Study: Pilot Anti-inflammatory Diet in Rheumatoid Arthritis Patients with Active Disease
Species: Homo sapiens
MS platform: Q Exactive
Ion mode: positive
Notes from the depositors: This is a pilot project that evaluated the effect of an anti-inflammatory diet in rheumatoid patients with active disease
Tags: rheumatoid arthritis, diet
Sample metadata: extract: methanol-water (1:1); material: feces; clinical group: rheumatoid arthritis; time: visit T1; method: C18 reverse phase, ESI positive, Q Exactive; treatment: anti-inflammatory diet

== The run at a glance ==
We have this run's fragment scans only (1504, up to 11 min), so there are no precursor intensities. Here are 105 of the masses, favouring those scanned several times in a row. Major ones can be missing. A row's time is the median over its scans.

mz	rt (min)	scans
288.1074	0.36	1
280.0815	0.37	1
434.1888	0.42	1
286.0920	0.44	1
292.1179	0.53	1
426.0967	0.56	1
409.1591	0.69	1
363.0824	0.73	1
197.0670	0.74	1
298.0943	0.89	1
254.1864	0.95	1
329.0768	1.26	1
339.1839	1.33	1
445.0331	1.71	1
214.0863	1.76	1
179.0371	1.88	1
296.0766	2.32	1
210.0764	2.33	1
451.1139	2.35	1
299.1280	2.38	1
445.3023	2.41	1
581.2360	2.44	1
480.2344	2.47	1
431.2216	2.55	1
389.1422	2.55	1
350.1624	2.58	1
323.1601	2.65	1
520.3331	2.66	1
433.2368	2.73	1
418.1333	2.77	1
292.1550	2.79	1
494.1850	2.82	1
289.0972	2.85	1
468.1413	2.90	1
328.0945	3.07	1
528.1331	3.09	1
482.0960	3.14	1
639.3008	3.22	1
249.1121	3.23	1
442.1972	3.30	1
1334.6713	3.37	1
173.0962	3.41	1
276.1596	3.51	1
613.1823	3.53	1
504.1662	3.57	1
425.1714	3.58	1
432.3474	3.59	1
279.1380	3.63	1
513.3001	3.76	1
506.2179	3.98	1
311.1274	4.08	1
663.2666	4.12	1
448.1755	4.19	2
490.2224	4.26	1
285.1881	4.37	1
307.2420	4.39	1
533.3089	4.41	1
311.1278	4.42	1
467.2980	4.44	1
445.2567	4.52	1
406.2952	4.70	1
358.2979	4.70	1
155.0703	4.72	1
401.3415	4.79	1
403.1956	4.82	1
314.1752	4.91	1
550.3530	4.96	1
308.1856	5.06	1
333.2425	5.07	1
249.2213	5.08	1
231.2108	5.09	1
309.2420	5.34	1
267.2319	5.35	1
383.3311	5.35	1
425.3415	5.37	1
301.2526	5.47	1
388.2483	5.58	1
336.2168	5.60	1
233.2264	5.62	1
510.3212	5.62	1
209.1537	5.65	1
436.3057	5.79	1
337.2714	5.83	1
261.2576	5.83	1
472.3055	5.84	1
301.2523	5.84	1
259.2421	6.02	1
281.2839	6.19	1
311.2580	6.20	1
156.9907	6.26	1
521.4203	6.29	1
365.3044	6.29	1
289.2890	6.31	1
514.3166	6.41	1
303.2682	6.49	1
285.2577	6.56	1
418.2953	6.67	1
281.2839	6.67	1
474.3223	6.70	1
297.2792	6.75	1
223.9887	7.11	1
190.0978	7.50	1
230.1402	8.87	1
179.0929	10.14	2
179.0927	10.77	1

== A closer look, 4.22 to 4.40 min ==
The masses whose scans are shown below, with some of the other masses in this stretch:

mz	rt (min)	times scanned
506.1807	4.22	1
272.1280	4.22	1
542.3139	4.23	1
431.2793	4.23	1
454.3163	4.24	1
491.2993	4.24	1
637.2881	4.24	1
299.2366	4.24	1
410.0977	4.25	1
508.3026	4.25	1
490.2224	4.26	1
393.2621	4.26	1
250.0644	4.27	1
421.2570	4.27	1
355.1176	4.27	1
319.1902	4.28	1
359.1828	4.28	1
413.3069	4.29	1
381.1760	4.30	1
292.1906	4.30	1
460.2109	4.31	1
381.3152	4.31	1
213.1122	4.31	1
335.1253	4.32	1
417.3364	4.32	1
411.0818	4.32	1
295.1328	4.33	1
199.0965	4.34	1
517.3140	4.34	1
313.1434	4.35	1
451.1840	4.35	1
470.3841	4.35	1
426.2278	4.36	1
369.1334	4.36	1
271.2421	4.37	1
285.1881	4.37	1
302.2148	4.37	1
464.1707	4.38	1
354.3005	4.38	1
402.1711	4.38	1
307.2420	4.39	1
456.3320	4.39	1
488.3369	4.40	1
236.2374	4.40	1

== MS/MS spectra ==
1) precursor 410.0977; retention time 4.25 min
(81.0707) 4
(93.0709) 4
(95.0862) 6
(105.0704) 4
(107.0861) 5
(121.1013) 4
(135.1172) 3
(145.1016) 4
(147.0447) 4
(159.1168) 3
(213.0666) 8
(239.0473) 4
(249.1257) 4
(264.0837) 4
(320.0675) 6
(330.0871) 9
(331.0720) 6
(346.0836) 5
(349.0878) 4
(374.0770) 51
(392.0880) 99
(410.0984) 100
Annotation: Fragment formulas: 392.0880 C20H14N3O6+, 374.0770 C20H12N3O5+, 331.0720 C19H11N2O4+, 330.0871 C19H12N3O3+, 320.0675 C17H10N3O4+, 213.0666 C12H9N2O2+. Ion formula probably C20H16N3O7+. Confidence 0.61.

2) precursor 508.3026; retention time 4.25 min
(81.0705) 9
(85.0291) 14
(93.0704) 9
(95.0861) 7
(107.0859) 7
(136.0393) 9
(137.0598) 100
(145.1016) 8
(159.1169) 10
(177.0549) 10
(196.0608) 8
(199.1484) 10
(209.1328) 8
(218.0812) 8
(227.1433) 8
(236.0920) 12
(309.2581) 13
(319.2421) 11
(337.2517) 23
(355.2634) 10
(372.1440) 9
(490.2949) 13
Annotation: Ranked ion formulas (unconfirmed): C24H47NO8P+ 0.78. Top candidate: [M+H]+ of C24H46NO8P. If C24H47NO8P+: fragment formulas: 337.2517 C17H38O4P+, 137.0598 C8H9O2+, 85.0291 C4H5O2+.

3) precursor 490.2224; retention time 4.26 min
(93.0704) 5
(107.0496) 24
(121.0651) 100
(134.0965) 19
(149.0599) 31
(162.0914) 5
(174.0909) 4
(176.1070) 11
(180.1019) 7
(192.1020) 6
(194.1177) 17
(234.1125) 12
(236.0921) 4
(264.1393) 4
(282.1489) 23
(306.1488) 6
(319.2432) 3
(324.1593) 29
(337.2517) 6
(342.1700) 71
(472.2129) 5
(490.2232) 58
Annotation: Fragments: 342.1700 C20H24NO4+, 324.1593 C20H22NO3+, 149.0599 C9H9O2+, 121.0651 C8H9O+. Ion formula probably C29H32NO6+. Confidence 0.70.

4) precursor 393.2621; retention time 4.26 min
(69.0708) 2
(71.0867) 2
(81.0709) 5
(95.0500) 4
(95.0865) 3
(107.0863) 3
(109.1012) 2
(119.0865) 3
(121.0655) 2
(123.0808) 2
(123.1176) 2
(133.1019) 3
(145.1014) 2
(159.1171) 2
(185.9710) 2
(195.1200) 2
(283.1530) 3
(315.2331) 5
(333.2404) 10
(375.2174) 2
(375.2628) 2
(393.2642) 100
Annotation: Fragments with one fitting formula: 145.1014 C11H13+, 133.1019 C10H13+, 123.0808 C8H11O+, 121.0655 C8H9O+, 109.1012 C8H13+.

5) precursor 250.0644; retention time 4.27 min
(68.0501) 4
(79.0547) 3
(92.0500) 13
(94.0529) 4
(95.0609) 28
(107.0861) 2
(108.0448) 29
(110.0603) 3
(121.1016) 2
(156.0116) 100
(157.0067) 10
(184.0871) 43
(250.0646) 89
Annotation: Fragment formulas: 184.0871 C11H10N3+, 156.0116 C6H6NO2S+, 108.0448 C6H6NO+, 95.0609 C5H7N2+. Sulfapyridine, C11H11N3O2S, [M+H]+, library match (level 2). SMILES Nc1ccc(S(=O)(=O)Nc2ccccn2)cc1. (Benzenoids / Benzene and substituted derivatives)

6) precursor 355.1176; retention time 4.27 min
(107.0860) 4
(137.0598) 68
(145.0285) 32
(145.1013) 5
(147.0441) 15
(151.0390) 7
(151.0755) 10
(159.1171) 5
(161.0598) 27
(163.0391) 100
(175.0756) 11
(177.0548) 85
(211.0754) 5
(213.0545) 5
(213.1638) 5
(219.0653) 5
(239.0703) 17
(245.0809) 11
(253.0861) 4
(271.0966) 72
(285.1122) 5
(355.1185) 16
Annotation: Assigned ions: 271.0966 C16H15O4+, 177.0548 C10H9O3+, 163.0391 C9H7O3+, 137.0598 C8H9O2+. Tentatively COc1cc(C=CC(=O)CC(=O)C=Cc2ccc(O)c(O)c2)ccc1O or a related isomer (C20H18O6, [M+H]+). Confidence 0.53.
Ranked candidates for C20H18O6 [M+H]+: COc1cc(C=CC(=O)CC(=O)C=Cc2ccc(O)c(O)c2)ccc1O 0.43; Cc1cc(O)c(O)cc1C=CC(=O)CC(=O)C=Cc1ccc(O)c(O)c1 0.06; not listed 0.51

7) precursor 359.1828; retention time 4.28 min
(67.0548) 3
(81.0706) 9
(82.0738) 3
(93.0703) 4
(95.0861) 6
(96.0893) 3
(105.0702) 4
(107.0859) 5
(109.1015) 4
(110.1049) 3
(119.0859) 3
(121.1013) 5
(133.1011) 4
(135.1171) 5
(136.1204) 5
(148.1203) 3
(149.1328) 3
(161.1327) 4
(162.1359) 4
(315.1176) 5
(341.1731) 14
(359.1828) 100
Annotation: Fragments: 341.1731 C19H26NaO4+, 135.1171 C10H15+, 95.0861 C7H11+, 81.0706 C6H9+. Ion C19H28NaO5+, likely [M+Na]+ of C19H28O5; structure open. Confidence 0.74.

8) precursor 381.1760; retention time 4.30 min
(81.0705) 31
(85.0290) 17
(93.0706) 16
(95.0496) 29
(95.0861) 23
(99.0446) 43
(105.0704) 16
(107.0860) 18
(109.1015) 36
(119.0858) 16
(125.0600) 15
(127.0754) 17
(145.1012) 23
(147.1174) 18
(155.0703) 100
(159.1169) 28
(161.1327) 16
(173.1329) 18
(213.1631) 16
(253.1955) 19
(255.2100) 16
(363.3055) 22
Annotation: Ion formula C16H29O10+; adduct and structure open. A better scan would help confirm this. Confidence 0.96.
Ranked candidates for C16H30O11 [M+H-H2O]+: COCC1OC(OC2C(COC)OC(O)C(OC)C2O)C(OC)C(O)C1O 0.28; COCC1OC(OC2C(COC)OC(O)C(O)C2OC)C(O)C(OC)C1O 0.11; not listed 0.61

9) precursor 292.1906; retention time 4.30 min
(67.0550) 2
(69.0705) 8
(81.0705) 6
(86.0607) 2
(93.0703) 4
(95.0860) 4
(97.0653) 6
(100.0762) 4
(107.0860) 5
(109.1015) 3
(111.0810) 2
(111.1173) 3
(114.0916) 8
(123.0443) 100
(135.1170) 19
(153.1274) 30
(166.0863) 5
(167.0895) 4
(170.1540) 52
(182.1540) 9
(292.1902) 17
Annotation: Fragments: 170.1540 C10H20NO+, 153.1274 C10H17O+, 135.1170 C10H15+, 123.0443 C7H7O2+. Tentatively N-[(3,4-dihydroxyphenyl)methyl]-8-methylnon-6-enamide, CC(C)C=CCCCCC(=O)NCc1ccc(O)c(O)c1 (C17H25NO3, [M+H]+). Confidence 0.61.
Ranked candidates for C17H25NO3 [M+H]+: N-[(3,4-dihydroxyphenyl)methyl]-8-methylnon-6-enamide, CC(C)C=CCCCCC(=O)NCc1ccc(O)c(O)c1 0.61; not listed 0.39

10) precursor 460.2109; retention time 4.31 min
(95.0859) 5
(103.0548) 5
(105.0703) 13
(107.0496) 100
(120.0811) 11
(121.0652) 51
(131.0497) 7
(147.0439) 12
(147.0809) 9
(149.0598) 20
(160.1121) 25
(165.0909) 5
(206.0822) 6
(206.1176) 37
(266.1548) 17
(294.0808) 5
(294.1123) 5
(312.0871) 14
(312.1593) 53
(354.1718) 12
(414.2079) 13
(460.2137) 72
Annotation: Ranked ion formulas (unconfirmed): C20H34N3O7S+ 0.70; C28H30NO5+ 0.21. Top candidate: [M+H]+ of C20H33N3O7S. If C20H34N3O7S+: assigned ions: 206.1176 C12H16NO2+, 121.0652 C8H9O+, 107.0496 C7H7O+.

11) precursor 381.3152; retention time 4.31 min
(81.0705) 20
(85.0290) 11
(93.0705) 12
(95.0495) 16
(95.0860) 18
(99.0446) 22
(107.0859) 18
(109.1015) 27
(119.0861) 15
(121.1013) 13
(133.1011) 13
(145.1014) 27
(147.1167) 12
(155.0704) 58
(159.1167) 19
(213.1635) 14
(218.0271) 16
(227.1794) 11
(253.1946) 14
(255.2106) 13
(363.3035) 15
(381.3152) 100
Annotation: Ion formula C27H41O+; adduct and structure open. Confidence 1.00. Class: Steroids and steroid derivatives. Possibly formed in the source.

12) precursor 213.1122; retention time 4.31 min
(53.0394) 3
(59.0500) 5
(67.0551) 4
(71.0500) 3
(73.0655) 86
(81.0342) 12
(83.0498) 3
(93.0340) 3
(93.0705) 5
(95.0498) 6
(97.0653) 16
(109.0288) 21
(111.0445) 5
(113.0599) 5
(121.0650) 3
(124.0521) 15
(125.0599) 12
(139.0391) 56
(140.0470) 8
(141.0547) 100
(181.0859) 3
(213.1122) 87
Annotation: Fragment formulas: 141.0547 C7H9O3+, 139.0391 C7H7O3+, 109.0288 C6H5O2+, 73.0655 C4H9O+. Ion C11H17O4+, likely [M+H]+ of C11H16O4; structure open. Confidence 0.84.

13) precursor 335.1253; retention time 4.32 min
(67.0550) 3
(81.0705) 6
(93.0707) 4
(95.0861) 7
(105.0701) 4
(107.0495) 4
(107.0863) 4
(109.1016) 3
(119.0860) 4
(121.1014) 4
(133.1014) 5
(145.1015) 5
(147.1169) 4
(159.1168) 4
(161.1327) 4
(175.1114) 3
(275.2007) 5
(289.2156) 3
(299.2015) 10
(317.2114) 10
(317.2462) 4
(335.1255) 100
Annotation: Ion C19H20NaO4+, likely [M+Na]+ of C19H20O4; structure open. This ion alone may not settle the call. Confidence 0.82.

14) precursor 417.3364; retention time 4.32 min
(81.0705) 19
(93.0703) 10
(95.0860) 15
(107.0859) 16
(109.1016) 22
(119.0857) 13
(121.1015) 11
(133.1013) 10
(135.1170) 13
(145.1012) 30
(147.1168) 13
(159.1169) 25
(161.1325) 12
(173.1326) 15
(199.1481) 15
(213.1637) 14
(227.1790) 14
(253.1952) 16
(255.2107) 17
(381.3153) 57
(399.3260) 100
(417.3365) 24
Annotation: Fragment formulas: 399.3260 C27H43O2+, 381.3153 C27H41O+. Ion formula C27H45O3+; adduct and structure open. Confidence 1.00. Class: Steroids and steroid derivatives.

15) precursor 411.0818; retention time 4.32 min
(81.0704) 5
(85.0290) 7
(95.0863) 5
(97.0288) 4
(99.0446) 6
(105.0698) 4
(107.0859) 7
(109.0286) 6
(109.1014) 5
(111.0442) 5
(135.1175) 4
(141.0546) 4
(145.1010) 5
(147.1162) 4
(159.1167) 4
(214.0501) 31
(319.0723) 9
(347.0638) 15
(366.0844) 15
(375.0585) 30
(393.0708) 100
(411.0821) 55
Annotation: Fragment formulas: 393.0708 C14H14FN8OS2+, 319.0723 C11H11N8O2S+, 85.0290 C4H5O2+. Best formula C14H15FN8O2S2 as [M+H]+; not identified further.

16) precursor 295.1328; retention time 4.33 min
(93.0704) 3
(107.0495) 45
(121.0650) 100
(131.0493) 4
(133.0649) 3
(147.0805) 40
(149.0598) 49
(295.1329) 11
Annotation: Peaks explained: 149.0598 C9H9O2+, 121.0650 C8H9O+, 107.0495 C7H7O+. Ion formula C19H19O3+; adduct and structure open. Confidence 0.94.

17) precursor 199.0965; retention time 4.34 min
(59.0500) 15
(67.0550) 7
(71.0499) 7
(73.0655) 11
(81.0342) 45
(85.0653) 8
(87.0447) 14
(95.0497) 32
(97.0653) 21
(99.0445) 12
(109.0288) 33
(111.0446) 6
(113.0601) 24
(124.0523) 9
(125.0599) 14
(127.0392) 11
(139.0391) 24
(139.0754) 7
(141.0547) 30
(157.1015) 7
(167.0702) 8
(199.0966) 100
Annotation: Fragment formulas: 109.0288 C6H5O2+, 95.0497 C6H7O+, 81.0342 C5H5O+. Ion formula C10H15O4+; adduct and structure open. Confidence 0.99.

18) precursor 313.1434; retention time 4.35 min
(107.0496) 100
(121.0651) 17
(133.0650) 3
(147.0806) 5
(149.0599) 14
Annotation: Elutes with scan 13, and the two masses fit one molecule, C19H20O4, as [M+Na]+ there and [M+H]+ here. The ion is then C19H21O4+.
Ranked candidates for C19H20O4 [M+H]+: Tetrahydrobisdemethoxydiferuloylmethane, O=C(CCc1ccc(O)cc1)CC(=O)CCc1ccc(O)cc1 0.23; not listed 0.77

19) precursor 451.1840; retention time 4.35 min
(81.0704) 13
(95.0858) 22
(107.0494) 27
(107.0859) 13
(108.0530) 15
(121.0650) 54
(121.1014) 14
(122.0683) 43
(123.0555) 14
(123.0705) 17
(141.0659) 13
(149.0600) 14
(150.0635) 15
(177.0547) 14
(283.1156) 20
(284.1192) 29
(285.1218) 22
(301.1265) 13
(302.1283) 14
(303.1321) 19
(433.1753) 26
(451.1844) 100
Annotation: Precursor loses H2O to 433.1753. Fragments with one fitting formula: 123.0555 C6H7N2O+, 121.1014 C9H13+, 121.0650 C8H9O+, 107.0494 C7H7O+, 95.0858 C7H11+.

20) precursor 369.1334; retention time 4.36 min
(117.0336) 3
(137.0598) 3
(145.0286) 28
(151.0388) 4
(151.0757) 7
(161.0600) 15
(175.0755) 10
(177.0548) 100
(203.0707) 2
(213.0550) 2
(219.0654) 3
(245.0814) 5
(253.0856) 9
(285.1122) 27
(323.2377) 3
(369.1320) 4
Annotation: Putatively curcumin (C21H20O6, [M+H]+): COc1cc(C=CC(=O)CC(=O)C=Cc2ccc(O)c(OC)c2)ccc1O The isomer COc1cc(C=CC(=O)C=C(O)C=Cc2ccc(O)c(OC)c2)ccc1O fits about as well.

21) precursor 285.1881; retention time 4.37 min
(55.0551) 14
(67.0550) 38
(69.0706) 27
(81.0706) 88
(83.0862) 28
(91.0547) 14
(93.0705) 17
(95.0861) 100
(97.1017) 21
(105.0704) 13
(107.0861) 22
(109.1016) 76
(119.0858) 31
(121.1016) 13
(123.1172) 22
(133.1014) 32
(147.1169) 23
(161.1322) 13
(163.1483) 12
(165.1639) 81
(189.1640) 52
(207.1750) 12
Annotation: Ion formula probably C16H29O2S+. This ion alone may not settle the call. Confidence 0.79.

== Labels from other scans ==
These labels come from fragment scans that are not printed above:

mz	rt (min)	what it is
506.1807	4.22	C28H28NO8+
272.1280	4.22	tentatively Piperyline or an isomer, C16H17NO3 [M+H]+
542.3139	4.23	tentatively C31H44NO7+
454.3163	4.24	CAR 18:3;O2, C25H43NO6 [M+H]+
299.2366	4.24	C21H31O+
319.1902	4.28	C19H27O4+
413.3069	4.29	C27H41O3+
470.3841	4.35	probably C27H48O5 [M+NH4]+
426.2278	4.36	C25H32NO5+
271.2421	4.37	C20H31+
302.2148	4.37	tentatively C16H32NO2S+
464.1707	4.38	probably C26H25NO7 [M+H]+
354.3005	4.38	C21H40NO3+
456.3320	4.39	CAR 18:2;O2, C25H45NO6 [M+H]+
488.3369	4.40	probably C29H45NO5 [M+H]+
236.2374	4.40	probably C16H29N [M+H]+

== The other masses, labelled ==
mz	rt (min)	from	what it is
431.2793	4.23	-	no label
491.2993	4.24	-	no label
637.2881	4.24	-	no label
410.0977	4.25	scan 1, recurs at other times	tentatively C20H16N3O7+ (perhaps background, or a peak's tail)
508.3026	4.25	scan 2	no label
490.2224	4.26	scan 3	tentatively C29H32NO6+
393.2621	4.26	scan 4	no label
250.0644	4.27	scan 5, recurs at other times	putatively Sulfapyridine, C11H11N3O2S [M+H]+, often an added standard (perhaps background, or a peak's tail)
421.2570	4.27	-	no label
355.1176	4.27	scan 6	tentatively COc1cc(C=CC(=O)CC(=O)C=Cc2ccc(O)c(O)c2)ccc1O or an isomer, C20H18O6 [M+H]+
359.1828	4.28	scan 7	probably C19H28O5 [M+Na]+
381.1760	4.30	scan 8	probably C16H29O10+
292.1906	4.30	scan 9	tentatively N-[(3,4-dihydroxyphenyl)methyl]-8-methylnon-6-enamide, C17H25NO3 [M+H]+
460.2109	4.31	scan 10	no label
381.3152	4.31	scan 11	C27H41O+
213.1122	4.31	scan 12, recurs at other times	probably C11H16O4 [M+H]+ (perhaps background, or a peak's tail)
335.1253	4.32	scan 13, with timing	probably [M+Na]+ of the molecule that gives 313.1434 (C19H20O4)
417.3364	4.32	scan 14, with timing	probably [M+H-2H2O]+ of the molecule that gives 470.3841 (C27H48O5)
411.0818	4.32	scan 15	probably C14H15FN8O2S2 [M+H]+
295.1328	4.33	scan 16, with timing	probably [M+H-H2O]+ of the molecule that gives 313.1434 (C19H20O4)
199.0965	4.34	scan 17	C10H15O4+
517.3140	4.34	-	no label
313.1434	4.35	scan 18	probably C19H20O4 [M+H]+
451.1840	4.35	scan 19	no label
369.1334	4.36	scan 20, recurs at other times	putatively curcumin or an isomer, C21H20O6 [M+H]+ (perhaps background, or a peak's tail)
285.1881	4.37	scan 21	tentatively C16H29O2S+
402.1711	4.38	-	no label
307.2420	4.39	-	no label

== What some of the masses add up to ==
- At 4.35 min, 3 masses probably come from one molecule, C19H20O4: 313.1434 [M+H]+, 335.1253 [M+Na]+ and 295.1328 [M+H-H2O]+.
- At 4.35 min, 2 masses probably come from one molecule, C27H48O5: 470.3841 [M+NH4]+ and 417.3364 [M+H-2H2O]+.